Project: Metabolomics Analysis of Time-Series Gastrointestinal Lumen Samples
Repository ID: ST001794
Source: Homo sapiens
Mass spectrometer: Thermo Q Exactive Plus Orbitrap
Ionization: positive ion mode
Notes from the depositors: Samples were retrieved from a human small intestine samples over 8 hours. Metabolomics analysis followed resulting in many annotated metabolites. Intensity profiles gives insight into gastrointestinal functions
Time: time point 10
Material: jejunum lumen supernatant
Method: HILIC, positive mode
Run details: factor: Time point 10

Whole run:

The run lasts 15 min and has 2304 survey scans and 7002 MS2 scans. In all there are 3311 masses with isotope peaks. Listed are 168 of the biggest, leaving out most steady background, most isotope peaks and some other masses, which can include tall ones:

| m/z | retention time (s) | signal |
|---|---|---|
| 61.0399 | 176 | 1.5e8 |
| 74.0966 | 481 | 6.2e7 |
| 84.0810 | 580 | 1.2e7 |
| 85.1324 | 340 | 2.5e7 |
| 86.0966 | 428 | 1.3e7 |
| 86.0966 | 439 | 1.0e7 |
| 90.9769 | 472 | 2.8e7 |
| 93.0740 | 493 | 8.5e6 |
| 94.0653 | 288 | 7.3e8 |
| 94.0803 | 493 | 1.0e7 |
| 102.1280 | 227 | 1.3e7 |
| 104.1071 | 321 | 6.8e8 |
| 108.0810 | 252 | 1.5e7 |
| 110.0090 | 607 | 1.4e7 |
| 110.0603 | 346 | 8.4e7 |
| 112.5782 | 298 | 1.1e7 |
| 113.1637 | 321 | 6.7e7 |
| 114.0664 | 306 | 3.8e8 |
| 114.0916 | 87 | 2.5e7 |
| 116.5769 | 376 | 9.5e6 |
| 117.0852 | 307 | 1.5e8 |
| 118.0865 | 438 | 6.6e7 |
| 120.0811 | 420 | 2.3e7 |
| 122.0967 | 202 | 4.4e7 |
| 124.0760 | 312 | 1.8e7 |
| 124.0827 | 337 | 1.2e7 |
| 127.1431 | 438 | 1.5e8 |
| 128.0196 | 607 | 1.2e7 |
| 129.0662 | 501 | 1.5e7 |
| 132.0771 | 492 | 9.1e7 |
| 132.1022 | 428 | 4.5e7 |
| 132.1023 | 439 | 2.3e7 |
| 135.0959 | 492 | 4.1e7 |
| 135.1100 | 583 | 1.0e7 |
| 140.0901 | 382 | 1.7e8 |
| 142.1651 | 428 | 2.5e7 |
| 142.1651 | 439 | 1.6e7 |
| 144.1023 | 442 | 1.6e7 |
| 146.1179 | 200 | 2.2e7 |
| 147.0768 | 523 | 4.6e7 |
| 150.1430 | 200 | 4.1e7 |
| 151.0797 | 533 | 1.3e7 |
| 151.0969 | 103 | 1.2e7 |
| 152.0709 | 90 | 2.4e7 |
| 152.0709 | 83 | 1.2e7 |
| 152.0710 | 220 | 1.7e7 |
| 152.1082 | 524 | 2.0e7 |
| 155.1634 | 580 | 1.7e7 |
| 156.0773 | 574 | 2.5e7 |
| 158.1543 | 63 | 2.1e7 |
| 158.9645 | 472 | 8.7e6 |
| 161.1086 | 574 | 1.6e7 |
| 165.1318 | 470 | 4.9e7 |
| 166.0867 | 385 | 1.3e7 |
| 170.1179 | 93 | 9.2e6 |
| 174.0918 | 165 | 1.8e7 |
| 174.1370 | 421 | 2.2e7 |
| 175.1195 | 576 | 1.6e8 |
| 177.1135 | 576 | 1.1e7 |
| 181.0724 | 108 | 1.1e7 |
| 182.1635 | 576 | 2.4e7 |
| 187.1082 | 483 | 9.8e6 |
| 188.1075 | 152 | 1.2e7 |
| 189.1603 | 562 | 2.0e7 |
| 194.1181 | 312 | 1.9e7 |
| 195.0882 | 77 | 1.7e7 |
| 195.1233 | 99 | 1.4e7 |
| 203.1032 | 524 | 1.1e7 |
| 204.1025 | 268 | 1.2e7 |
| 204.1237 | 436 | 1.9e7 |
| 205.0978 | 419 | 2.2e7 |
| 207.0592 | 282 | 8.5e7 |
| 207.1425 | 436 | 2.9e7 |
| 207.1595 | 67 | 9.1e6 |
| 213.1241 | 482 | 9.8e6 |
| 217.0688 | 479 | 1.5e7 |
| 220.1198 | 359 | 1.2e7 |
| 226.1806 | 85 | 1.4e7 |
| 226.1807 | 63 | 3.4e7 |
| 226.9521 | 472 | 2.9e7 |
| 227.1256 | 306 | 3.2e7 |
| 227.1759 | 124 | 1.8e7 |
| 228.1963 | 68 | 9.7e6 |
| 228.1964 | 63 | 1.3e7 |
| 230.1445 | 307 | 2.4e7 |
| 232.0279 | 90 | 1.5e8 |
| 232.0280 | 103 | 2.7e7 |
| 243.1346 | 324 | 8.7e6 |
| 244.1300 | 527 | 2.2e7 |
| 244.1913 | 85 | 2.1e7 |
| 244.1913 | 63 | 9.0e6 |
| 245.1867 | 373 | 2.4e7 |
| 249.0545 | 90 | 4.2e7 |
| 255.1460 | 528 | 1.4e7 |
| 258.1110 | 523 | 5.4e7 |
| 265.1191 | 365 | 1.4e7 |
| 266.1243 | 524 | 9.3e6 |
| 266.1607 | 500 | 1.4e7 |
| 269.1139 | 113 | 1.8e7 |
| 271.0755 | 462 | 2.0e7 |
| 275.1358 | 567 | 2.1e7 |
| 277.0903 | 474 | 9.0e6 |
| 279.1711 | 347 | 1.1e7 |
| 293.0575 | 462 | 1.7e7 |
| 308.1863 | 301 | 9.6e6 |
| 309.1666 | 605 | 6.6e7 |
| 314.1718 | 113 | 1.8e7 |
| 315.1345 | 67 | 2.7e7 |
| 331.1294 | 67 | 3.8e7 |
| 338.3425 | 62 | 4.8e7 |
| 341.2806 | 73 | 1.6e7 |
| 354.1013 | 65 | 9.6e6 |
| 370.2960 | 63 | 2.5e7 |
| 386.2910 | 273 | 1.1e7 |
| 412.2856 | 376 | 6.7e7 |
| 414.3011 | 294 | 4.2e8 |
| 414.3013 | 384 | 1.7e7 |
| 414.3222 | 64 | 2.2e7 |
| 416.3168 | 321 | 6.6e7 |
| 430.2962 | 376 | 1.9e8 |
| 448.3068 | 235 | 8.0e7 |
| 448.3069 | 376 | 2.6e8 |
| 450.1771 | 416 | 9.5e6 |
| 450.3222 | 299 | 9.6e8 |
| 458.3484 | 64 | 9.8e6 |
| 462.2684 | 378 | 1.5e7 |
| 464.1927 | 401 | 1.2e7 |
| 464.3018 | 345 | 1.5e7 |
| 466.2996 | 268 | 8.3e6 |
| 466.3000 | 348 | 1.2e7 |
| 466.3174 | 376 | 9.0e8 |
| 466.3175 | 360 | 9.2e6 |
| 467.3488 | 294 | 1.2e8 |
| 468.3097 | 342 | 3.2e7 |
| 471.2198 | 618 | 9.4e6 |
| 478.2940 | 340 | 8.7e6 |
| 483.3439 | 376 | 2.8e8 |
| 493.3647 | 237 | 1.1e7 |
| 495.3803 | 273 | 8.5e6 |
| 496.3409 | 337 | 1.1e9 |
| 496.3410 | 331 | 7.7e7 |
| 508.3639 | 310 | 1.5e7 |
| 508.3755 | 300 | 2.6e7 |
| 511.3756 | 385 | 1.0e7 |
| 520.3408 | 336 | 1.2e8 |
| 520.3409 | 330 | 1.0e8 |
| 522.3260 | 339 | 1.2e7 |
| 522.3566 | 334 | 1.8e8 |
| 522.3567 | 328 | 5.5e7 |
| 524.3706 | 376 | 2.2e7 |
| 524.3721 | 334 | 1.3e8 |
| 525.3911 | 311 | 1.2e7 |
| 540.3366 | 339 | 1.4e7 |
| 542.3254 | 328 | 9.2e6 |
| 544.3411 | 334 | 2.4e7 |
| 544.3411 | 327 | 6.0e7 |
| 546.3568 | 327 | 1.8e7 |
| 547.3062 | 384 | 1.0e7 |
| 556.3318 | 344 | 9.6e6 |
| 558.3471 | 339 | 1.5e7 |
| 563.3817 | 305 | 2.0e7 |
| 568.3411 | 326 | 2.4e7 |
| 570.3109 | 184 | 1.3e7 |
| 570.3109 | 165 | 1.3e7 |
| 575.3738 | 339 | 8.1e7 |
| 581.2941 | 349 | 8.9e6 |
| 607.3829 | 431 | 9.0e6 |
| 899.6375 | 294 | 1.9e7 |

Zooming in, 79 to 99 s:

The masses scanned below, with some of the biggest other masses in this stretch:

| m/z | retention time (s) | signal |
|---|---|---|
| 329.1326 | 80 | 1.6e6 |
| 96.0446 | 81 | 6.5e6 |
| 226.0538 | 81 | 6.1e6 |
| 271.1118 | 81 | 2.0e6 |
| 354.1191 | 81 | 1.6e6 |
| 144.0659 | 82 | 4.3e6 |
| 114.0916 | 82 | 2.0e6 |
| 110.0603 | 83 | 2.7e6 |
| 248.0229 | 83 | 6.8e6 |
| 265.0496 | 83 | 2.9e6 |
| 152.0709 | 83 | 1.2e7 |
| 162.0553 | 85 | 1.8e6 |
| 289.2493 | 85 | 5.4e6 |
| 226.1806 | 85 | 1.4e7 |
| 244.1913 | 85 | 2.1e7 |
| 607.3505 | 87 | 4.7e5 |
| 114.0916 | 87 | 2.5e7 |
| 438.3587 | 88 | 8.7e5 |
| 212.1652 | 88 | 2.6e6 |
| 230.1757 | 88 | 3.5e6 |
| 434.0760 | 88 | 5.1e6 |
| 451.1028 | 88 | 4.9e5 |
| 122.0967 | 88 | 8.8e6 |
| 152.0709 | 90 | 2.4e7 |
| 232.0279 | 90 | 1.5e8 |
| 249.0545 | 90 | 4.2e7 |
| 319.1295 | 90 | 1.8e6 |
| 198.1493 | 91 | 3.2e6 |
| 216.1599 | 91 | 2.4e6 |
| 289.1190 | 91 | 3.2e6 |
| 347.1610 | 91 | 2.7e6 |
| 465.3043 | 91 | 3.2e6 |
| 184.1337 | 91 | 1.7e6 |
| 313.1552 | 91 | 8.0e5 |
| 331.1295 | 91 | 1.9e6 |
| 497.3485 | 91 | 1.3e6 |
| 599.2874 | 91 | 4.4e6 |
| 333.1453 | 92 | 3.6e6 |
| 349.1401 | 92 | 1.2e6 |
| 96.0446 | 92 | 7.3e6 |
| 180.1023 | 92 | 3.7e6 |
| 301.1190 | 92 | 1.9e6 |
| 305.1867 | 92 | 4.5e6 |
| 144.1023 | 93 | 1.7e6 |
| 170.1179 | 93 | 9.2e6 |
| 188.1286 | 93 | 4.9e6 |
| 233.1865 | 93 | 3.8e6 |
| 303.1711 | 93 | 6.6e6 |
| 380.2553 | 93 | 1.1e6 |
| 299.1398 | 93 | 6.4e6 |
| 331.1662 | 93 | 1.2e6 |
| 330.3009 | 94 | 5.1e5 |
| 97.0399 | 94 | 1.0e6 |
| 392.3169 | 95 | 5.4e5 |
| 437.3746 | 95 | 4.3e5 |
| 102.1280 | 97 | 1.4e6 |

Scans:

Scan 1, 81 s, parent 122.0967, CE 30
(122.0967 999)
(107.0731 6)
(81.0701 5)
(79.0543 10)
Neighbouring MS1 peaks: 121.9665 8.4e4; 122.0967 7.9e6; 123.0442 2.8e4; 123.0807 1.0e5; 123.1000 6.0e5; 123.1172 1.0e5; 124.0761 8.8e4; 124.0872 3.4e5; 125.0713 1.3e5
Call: Composition C8H12N+; not identified further. (p = 1.00).
Peaks:
  122.0967 = C8H12N+ precursor
  107.0731 = C7H9N+•
  81.0701 = C6H9+
  79.0543 = C6H7+

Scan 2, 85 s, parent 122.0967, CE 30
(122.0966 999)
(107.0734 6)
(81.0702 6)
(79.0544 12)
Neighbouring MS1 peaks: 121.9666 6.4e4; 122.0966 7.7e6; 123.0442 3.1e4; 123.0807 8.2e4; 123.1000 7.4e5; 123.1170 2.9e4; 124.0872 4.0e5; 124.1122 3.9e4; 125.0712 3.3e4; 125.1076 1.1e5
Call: Composition C8H12N+; not identified further. (p = 1.00).
Peaks:
  122.0966 = C8H12N+ precursor
  107.0734 = C7H9N+•
  81.0702 = C6H9+
  79.0544 = C6H7+

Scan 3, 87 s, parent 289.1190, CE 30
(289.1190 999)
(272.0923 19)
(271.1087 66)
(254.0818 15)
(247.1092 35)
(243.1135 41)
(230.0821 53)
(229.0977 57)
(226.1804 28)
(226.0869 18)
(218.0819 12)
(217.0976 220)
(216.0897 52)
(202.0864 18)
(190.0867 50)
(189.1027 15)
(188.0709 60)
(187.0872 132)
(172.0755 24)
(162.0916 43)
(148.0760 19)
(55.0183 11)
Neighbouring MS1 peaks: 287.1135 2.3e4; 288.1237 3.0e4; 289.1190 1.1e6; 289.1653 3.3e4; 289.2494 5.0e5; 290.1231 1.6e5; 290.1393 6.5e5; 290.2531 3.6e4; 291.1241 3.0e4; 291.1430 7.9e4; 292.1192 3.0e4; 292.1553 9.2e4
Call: Composition C15H17N2O4+; not identified further. (p = 1.00).
Peaks:
  289.1190 = C15H17N2O4+ precursor
  272.0923 = C15H14NO4+
  271.1087 = C15H15N2O3+
  254.0818 = C15H12NO3+
  247.1092 = C13H15N2O3+
  243.1135 = C14H15N2O2+
  230.0821 = C13H12NO3+
  229.0977 = C13H13N2O2+
  226.0869 = C14H12NO2+
  218.0819 = C12H12NO3+
  217.0976 = C12H13N2O2+
  216.0897 = C12H12N2O2+•
  202.0864 = C12H12NO2+
  190.0867 = C11H12NO2+
  189.1027 = C11H13N2O+
  188.0709 = C11H10NO2+
  187.0872 = C11H11N2O+
  172.0755 = C11H10NO+
  162.0916 = C10H12NO+
  148.0760 = C9H10NO+
  55.0183 = C3H3O+

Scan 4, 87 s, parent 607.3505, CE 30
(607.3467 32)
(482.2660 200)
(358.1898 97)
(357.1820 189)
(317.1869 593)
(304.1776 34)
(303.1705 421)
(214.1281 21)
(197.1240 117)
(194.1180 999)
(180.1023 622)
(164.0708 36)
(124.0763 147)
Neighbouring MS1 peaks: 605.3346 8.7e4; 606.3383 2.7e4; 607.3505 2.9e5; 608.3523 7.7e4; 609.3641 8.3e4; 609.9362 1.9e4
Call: Ion C34H47N4O6+, likely [M+H]+ of C34H46N4O6; structure open. (p = 0.95).
Peaks:
  607.3467 = C34H47N4O6+ precursor
  482.2660 = C27H36N3O5+
  357.1820 = C20H25N2O4+
  317.1869 = C18H25N2O3+
  303.1705 = C17H23N2O3+
  197.1240 = C5H17N4O4+
  194.1180 = C11H16NO2+
  180.1023 = C10H14NO2+
  124.0763 = C7H10NO+

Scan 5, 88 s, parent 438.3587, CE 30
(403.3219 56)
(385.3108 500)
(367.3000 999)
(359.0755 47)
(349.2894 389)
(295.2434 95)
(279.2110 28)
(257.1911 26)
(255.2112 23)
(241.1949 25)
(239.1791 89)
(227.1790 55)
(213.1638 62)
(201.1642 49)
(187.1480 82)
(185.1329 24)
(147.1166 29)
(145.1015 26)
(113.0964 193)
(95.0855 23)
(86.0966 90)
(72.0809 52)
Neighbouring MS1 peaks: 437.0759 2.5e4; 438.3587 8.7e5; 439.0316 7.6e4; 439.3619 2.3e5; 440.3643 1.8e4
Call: Composition C26H48NO4+; not identified further. (p = 0.97). Likely class: Steroids and steroid derivatives.
Peaks:
  403.3219 = C26H43O3+
  385.3108 = C26H41O2+
  367.3000 = C26H39O+
  349.2894 = C26H37+
  239.1791 = C18H23+
  213.1638 = C16H21+
  201.1642 = C15H21+
  187.1480 = C14H19+
  113.0964 = C7H13O+

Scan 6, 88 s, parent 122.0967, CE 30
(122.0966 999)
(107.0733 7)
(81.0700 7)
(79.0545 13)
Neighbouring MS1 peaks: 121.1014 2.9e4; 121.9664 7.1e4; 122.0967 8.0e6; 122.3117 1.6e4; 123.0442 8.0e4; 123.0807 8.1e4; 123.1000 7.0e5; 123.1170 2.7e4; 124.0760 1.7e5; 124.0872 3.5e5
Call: Composition C8H12N+; not identified further. (p = 1.00).
Peaks:
  122.0966 = C8H12N+ precursor
  107.0733 = C7H9N+•
  81.0700 = C6H9+
  79.0545 = C6H7+

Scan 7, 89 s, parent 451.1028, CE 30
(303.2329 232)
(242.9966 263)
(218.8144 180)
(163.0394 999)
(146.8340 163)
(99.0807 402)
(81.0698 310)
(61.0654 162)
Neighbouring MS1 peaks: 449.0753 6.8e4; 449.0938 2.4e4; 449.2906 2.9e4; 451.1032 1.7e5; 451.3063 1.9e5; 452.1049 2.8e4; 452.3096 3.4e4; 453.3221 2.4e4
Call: Composition C16H23N2O11S+; not identified further. Another ion of the same compound would help confirm this. (p = 0.93).
Peaks:
  242.9966 = C9H7O6S+
  163.0394 = C9H7O3+
  99.0807 = C6H11O+
  81.0698 = C6H9+
  61.0654 = C3H9O+

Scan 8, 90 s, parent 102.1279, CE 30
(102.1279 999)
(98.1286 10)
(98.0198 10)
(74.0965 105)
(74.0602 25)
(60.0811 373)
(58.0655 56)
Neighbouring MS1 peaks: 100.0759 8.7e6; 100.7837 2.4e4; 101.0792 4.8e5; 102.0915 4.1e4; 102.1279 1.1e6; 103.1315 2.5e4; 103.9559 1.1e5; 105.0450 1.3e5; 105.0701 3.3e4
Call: Composition C6H16N+; not identified further. (p = 1.00).
Peaks:
  102.1279 = C6H16N+ precursor
  74.0965 = C4H12N+
  60.0811 = C3H10N+
  58.0655 = C3H8N+

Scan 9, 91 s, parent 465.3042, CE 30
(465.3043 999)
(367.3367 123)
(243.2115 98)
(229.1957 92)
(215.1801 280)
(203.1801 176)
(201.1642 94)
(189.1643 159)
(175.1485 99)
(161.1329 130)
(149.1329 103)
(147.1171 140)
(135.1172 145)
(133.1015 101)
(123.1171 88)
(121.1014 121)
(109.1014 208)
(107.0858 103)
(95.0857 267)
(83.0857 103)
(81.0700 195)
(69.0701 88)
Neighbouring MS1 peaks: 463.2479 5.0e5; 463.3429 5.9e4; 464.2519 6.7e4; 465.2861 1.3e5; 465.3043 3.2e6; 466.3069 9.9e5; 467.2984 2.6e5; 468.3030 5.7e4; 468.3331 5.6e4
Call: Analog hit: 5beta-Cholestane-3alpha,7alpha,26-triol | CC(CO)CCCC(C)C1CCC2C3C(O)CC4CC(O)CCC4(C)C3CCC12C | [M+H-2H2O]+ | delta +79.9568 | +O3S. (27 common, 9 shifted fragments) That gives C27H45O4S+. Likely change: sulfate added. The link is tentative.
Peaks:
  465.3043 = C27H45O4S+ precursor
  243.2115 = C18H27+
  229.1957 = C17H25+
  215.1801 = C16H23+
  203.1801 = C15H23+
  201.1642 = C15H21+
  189.1643 = C14H21+
  175.1485 = C13H19+
  161.1329 = C12H17+
  149.1329 = C11H17+
  147.1171 = C11H15+
  135.1172 = C10H15+
  133.1015 = C10H13+
  123.1171 = C9H15+
  121.1014 = C9H13+
  109.1014 = C8H13+
  107.0858 = C8H11+
  95.0857 = C7H11+

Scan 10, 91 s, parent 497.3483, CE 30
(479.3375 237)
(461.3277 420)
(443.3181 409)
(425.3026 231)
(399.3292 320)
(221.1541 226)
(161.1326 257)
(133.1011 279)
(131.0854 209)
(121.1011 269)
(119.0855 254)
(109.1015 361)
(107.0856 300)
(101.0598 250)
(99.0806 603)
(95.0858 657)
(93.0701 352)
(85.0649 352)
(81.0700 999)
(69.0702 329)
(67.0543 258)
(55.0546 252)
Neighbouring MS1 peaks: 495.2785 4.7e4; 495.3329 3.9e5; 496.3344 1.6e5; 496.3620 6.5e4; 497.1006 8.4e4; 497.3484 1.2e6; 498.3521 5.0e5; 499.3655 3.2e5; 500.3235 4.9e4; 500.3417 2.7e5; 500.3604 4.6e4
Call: Ion formula probably C28H49O7+. Another ion of the same compound would help confirm this. (p = 0.54).
Peaks:
  479.3375 = C28H47O6+
  461.3277 = C28H45O5+
  443.3181 = C28H43O4+
  221.1541 = C14H21O2+
  161.1326 = C12H17+
  133.1011 = C10H13+
  131.0854 = C10H11+
  121.1011 = C9H13+
  119.0855 = C9H11+
  109.1015 = C8H13+
  107.0856 = C8H11+
  101.0598 = C5H9O2+
  99.0806 = C6H11O+
  95.0858 = C7H11+
  93.0701 = C7H9+
  85.0649 = C5H9O+
  81.0700 = C6H9+
  69.0702 = C5H9+
  67.0543 = C5H7+
  55.0546 = C4H7+

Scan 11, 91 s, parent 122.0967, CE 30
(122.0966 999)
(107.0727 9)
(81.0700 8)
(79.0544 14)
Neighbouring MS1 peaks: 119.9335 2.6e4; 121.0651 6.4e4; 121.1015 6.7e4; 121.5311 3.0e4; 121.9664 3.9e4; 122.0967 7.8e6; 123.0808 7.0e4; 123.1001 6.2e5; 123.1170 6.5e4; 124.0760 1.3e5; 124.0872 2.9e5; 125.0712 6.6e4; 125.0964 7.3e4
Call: Composition C8H12N+; not identified further. (p = 1.00).
Peaks:
  122.0966 = C8H12N+ precursor
  107.0727 = C7H9N+•
  81.0700 = C6H9+
  79.0544 = C6H7+

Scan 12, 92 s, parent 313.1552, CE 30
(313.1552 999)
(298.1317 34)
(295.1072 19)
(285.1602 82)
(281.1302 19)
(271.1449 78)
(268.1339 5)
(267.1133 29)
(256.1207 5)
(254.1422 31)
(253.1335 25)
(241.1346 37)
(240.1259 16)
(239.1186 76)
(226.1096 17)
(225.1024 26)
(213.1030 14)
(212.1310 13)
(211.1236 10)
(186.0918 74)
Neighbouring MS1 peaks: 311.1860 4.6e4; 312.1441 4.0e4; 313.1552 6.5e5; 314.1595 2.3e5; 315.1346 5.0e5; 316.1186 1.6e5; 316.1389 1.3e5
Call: Composition C18H21N2O3+; not identified further. (p = 0.92).
Peaks:
  313.1552 = C18H21N2O3+ precursor
  298.1317 = C17H18N2O3+•
  285.1602 = C17H21N2O2+
  271.1449 = C16H19N2O2+
  268.1339 = C17H18NO2+
  267.1133 = C16H15N2O2+
  254.1422 = C16H18N2O+•
  253.1335 = C16H17N2O+
  241.1346 = C15H17N2O+
  240.1259 = C15H16N2O+•
  239.1186 = C15H15N2O+
  225.1024 = C14H13N2O+
  213.1030 = C13H13N2O+
  212.1310 = C14H16N2+•
  211.1236 = C14H15N2+
  186.0918 = C12H12NO+

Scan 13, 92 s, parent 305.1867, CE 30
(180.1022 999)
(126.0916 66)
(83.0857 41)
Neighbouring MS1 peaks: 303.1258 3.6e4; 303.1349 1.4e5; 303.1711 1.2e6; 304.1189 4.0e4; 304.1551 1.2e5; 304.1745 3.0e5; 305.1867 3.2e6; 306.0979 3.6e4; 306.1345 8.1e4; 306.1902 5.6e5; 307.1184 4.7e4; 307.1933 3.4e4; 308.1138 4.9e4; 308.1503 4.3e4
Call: Best formula C17H24N2O3 as [M+H]+; not identified further.
Peaks:
  180.1022 = C10H14NO2+
  126.0916 = C7H12NO+
  83.0857 = C6H11+

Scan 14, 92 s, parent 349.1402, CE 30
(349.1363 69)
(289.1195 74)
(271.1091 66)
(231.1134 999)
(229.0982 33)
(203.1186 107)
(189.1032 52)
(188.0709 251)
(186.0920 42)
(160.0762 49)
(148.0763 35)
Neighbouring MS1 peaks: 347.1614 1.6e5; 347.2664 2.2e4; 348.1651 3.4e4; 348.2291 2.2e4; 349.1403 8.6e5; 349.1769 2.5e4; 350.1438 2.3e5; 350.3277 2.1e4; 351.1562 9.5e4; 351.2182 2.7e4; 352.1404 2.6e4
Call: Composition C17H21N2O6+; not identified further. (p = 0.98).
Peaks:
  349.1363 = C17H21N2O6+ precursor
  289.1195 = C15H17N2O4+
  271.1091 = C15H15N2O3+
  231.1134 = C13H15N2O2+
  203.1186 = C12H15N2O+
  189.1032 = C11H13N2O+
  188.0709 = C11H10NO2+
  186.0920 = C12H12NO+
  160.0762 = C10H10NO+

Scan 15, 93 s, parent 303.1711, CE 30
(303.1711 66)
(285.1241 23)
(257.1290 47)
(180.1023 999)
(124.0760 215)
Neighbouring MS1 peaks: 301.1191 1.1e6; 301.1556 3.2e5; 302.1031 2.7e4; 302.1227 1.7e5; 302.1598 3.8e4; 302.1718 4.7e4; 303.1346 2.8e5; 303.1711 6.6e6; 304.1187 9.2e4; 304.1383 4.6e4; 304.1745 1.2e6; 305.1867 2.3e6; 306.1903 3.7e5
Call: Ion formula probably C17H23N2O3+. (p = 0.53).
Peaks:
  303.1711 = C17H23N2O3+ precursor
  257.1290 = C15H17N2O2+
  180.1023 = C10H14NO2+
  124.0760 = C7H10NO+

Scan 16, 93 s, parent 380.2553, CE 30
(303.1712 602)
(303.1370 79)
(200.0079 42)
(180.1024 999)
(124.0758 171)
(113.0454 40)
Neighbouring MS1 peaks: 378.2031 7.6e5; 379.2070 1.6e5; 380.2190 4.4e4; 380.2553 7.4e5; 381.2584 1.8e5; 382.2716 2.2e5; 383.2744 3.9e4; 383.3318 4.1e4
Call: Ion C20H34N3O4+; neutral C20H33N3O4, RDBE 6; structure open.
Peaks:
  303.1712 = C17H23N2O3+
  180.1024 = C10H14NO2+
  124.0758 = C7H10NO+

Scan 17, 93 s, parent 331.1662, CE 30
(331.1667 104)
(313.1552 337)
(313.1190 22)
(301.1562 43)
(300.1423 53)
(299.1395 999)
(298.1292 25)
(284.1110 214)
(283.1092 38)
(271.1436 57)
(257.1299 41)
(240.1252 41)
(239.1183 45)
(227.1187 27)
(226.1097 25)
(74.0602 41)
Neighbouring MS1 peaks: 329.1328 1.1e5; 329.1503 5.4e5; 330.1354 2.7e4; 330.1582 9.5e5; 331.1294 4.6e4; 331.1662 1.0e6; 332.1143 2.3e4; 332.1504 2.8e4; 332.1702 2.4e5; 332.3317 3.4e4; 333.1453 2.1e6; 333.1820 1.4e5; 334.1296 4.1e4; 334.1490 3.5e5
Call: Ion C18H23N2O4+, likely [M+H]+ of C18H22N2O4; structure open. (p = 0.71).
Peaks:
  331.1667 = C18H23N2O4+ precursor
  313.1552 = C18H21N2O3+
  301.1562 = C17H21N2O3+
  299.1395 = C17H19N2O3+
  257.1299 = C15H17N2O2+
  239.1183 = C15H15N2O+
  74.0602 = C3H8NO+
Candidates for C18H22N2O4 [M+H]+, with the chance of each:
  CCC1=C(C)C(=Cc2[nH]c(C=O)c(CCC(=O)OC)c2C)NC1=O 6%
  CCC1=C(C)C(=O)NC1=Cc1[nH]c(C=O)c(CCC(=O)OC)c1C 5%
  C=CC1=C(C)C(=O)NC1=Cc1[nH]c(COC)c(CCC(=O)O)c1C 4%
  not listed 85%

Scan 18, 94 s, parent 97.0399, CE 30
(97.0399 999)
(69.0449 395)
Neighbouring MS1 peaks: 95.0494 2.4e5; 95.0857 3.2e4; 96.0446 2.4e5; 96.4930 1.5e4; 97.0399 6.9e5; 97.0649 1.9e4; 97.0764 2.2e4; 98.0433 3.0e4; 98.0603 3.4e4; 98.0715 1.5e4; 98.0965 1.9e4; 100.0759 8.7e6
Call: Ion C4H5N2O+, likely [M+H]+ of C4H4N2O; structure open. (p = 0.98).
Peaks:
  97.0399 = C4H5N2O+ precursor
  69.0449 = C3H5N2+
Candidates for C4H4N2O [M+H]+, with the chance of each:
  1H-imidazole-5-carbaldehyde, O=Cc1cnc[nH]1 49%
  not listed 51%

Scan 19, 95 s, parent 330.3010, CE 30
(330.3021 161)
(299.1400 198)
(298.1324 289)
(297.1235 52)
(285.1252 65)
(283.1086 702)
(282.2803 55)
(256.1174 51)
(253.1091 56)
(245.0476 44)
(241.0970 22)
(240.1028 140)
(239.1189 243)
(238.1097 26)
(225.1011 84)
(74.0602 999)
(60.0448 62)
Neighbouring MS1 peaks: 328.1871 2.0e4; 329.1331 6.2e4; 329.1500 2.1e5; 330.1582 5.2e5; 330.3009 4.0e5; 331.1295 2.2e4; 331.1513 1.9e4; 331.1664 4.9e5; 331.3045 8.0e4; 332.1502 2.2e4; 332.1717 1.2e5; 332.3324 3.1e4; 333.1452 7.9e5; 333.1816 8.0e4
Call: Composition C19H40NO3+; not identified further. Some main peaks are unassigned, so the spectrum may be mixed. The spectrum may be mixed.

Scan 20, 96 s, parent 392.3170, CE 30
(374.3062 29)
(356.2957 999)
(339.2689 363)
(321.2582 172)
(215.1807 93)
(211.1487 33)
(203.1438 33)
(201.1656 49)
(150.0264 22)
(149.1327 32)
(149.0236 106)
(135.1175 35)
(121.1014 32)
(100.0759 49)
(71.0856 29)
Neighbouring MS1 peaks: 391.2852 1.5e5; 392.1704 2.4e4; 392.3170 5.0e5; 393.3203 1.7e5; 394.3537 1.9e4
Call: Composition C24H42NO3+; not identified further. (p = 1.00).
Peaks:
  356.2957 = C24H38NO+
  339.2689 = C24H35O+
  321.2582 = C24H33+
  215.1807 = C16H23+
  149.0236 = C8H5O3+
  100.0759 = C5H10NO+

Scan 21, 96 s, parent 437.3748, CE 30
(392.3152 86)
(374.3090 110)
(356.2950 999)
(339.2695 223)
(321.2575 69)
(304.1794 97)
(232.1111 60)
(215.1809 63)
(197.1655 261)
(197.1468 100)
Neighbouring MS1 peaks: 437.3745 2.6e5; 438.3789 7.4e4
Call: Composition C26H49N2O3+; not identified further. (p = 0.99).
Peaks:
  356.2950 = C24H38NO+
  215.1809 = C16H23+
  197.1655 = C11H21N2O+

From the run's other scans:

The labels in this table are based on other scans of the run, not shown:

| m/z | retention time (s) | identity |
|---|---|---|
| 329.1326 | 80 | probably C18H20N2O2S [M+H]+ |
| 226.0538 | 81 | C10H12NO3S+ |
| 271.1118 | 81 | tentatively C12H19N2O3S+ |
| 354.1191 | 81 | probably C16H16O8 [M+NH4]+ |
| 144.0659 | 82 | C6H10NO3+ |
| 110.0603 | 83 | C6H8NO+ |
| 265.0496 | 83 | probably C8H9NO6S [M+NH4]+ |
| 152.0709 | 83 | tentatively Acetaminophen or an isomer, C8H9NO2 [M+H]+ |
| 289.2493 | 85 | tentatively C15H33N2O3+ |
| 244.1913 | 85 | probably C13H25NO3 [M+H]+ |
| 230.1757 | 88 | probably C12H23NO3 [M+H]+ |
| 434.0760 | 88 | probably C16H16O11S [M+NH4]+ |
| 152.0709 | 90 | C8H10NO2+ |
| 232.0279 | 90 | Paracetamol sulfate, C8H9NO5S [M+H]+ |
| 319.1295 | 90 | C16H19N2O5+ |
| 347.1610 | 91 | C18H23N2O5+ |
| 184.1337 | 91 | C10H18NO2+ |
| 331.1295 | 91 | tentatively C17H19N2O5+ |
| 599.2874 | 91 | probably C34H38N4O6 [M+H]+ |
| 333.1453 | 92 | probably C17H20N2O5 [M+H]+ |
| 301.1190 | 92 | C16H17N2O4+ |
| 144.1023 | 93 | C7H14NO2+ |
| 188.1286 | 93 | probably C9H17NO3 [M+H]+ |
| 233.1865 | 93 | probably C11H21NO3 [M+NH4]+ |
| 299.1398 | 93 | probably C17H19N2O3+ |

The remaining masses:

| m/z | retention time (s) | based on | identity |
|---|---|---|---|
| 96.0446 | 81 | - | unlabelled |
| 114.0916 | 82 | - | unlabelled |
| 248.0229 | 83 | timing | probably [M+H]+ of the molecule that gives 265.0496 (C8H9NO6S) |
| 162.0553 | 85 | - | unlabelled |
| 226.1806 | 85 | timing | probably [M+H-H2O]+ of the molecule that gives 244.1913 (C13H25NO3) |
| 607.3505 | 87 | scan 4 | probably C34H46N4O6 [M+H]+ |
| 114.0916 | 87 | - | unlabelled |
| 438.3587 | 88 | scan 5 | C26H48NO4+ |
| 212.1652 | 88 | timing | probably [M+H-H2O]+ of the molecule that gives 230.1757 (C12H23NO3) |
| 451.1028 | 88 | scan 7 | probably C16H23N2O11S+ |
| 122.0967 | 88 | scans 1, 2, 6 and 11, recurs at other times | C8H12N+ (perhaps background, or a peak's tail) |
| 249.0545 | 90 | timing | probably [M+NH4]+ of the molecule that gives 232.0279 (Paracetamol sulfate) |
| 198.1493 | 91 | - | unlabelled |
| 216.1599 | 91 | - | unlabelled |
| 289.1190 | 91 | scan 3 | C15H17N2O4+ |
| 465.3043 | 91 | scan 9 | C27H45O4S+ |
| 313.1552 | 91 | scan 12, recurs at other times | C18H21N2O3+ (perhaps background, or a peak's tail) |
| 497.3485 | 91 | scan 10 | tentatively C28H49O7+ |
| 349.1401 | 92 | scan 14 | C17H21N2O6+ |
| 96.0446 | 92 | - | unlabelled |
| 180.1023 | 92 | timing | probably an in-source fragment of the molecule that gives 305.1867 (C17H24N2O3) |
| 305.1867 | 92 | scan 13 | probably C17H24N2O3 [M+H]+ |
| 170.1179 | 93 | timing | probably [M+H-H2O]+ of the molecule that gives 188.1286 (C9H17NO3) |
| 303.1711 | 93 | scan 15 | tentatively C17H23N2O3+ |
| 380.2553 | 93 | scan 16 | C20H34N3O4+ |
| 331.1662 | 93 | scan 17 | probably C18H22N2O4 [M+H]+ |
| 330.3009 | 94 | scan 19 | probably C19H40NO3+ (the spectrum may be mixed) |
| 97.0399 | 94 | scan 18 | probably C4H4N2O [M+H]+ |
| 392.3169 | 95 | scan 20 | C24H42NO3+ |
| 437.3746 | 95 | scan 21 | C26H49N2O3+ |
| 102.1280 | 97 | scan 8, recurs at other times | C6H16N+ (perhaps background, or a peak's tail) |

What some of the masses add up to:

- At 83 s, 2 masses probably come from one molecule, C8H9NO6S: 265.0496 [M+NH4]+ and 248.0229 [M+H]+.
- At 85 s, 2 masses probably come from one molecule, C13H25NO3: 244.1913 [M+H]+ and 226.1806 [M+H-H2O]+.
- At 88 s, 2 masses probably come from one molecule, C12H23NO3: 230.1757 [M+H]+ and 212.1652 [M+H-H2O]+.
- At 90 s, 2 masses probably come from one molecule, Paracetamol sulfate (C8H9NO5S): 232.0279 [M+H]+ and 249.0545 [M+NH4]+.
- At 92 s, 2 masses probably come from one molecule, C17H24N2O3: 305.1867 [M+H]+ and 180.1023 fragment.
- At 93 s, 2 masses probably come from one molecule, C9H17NO3: 188.1286 [M+H]+ and 170.1179 [M+H-H2O]+.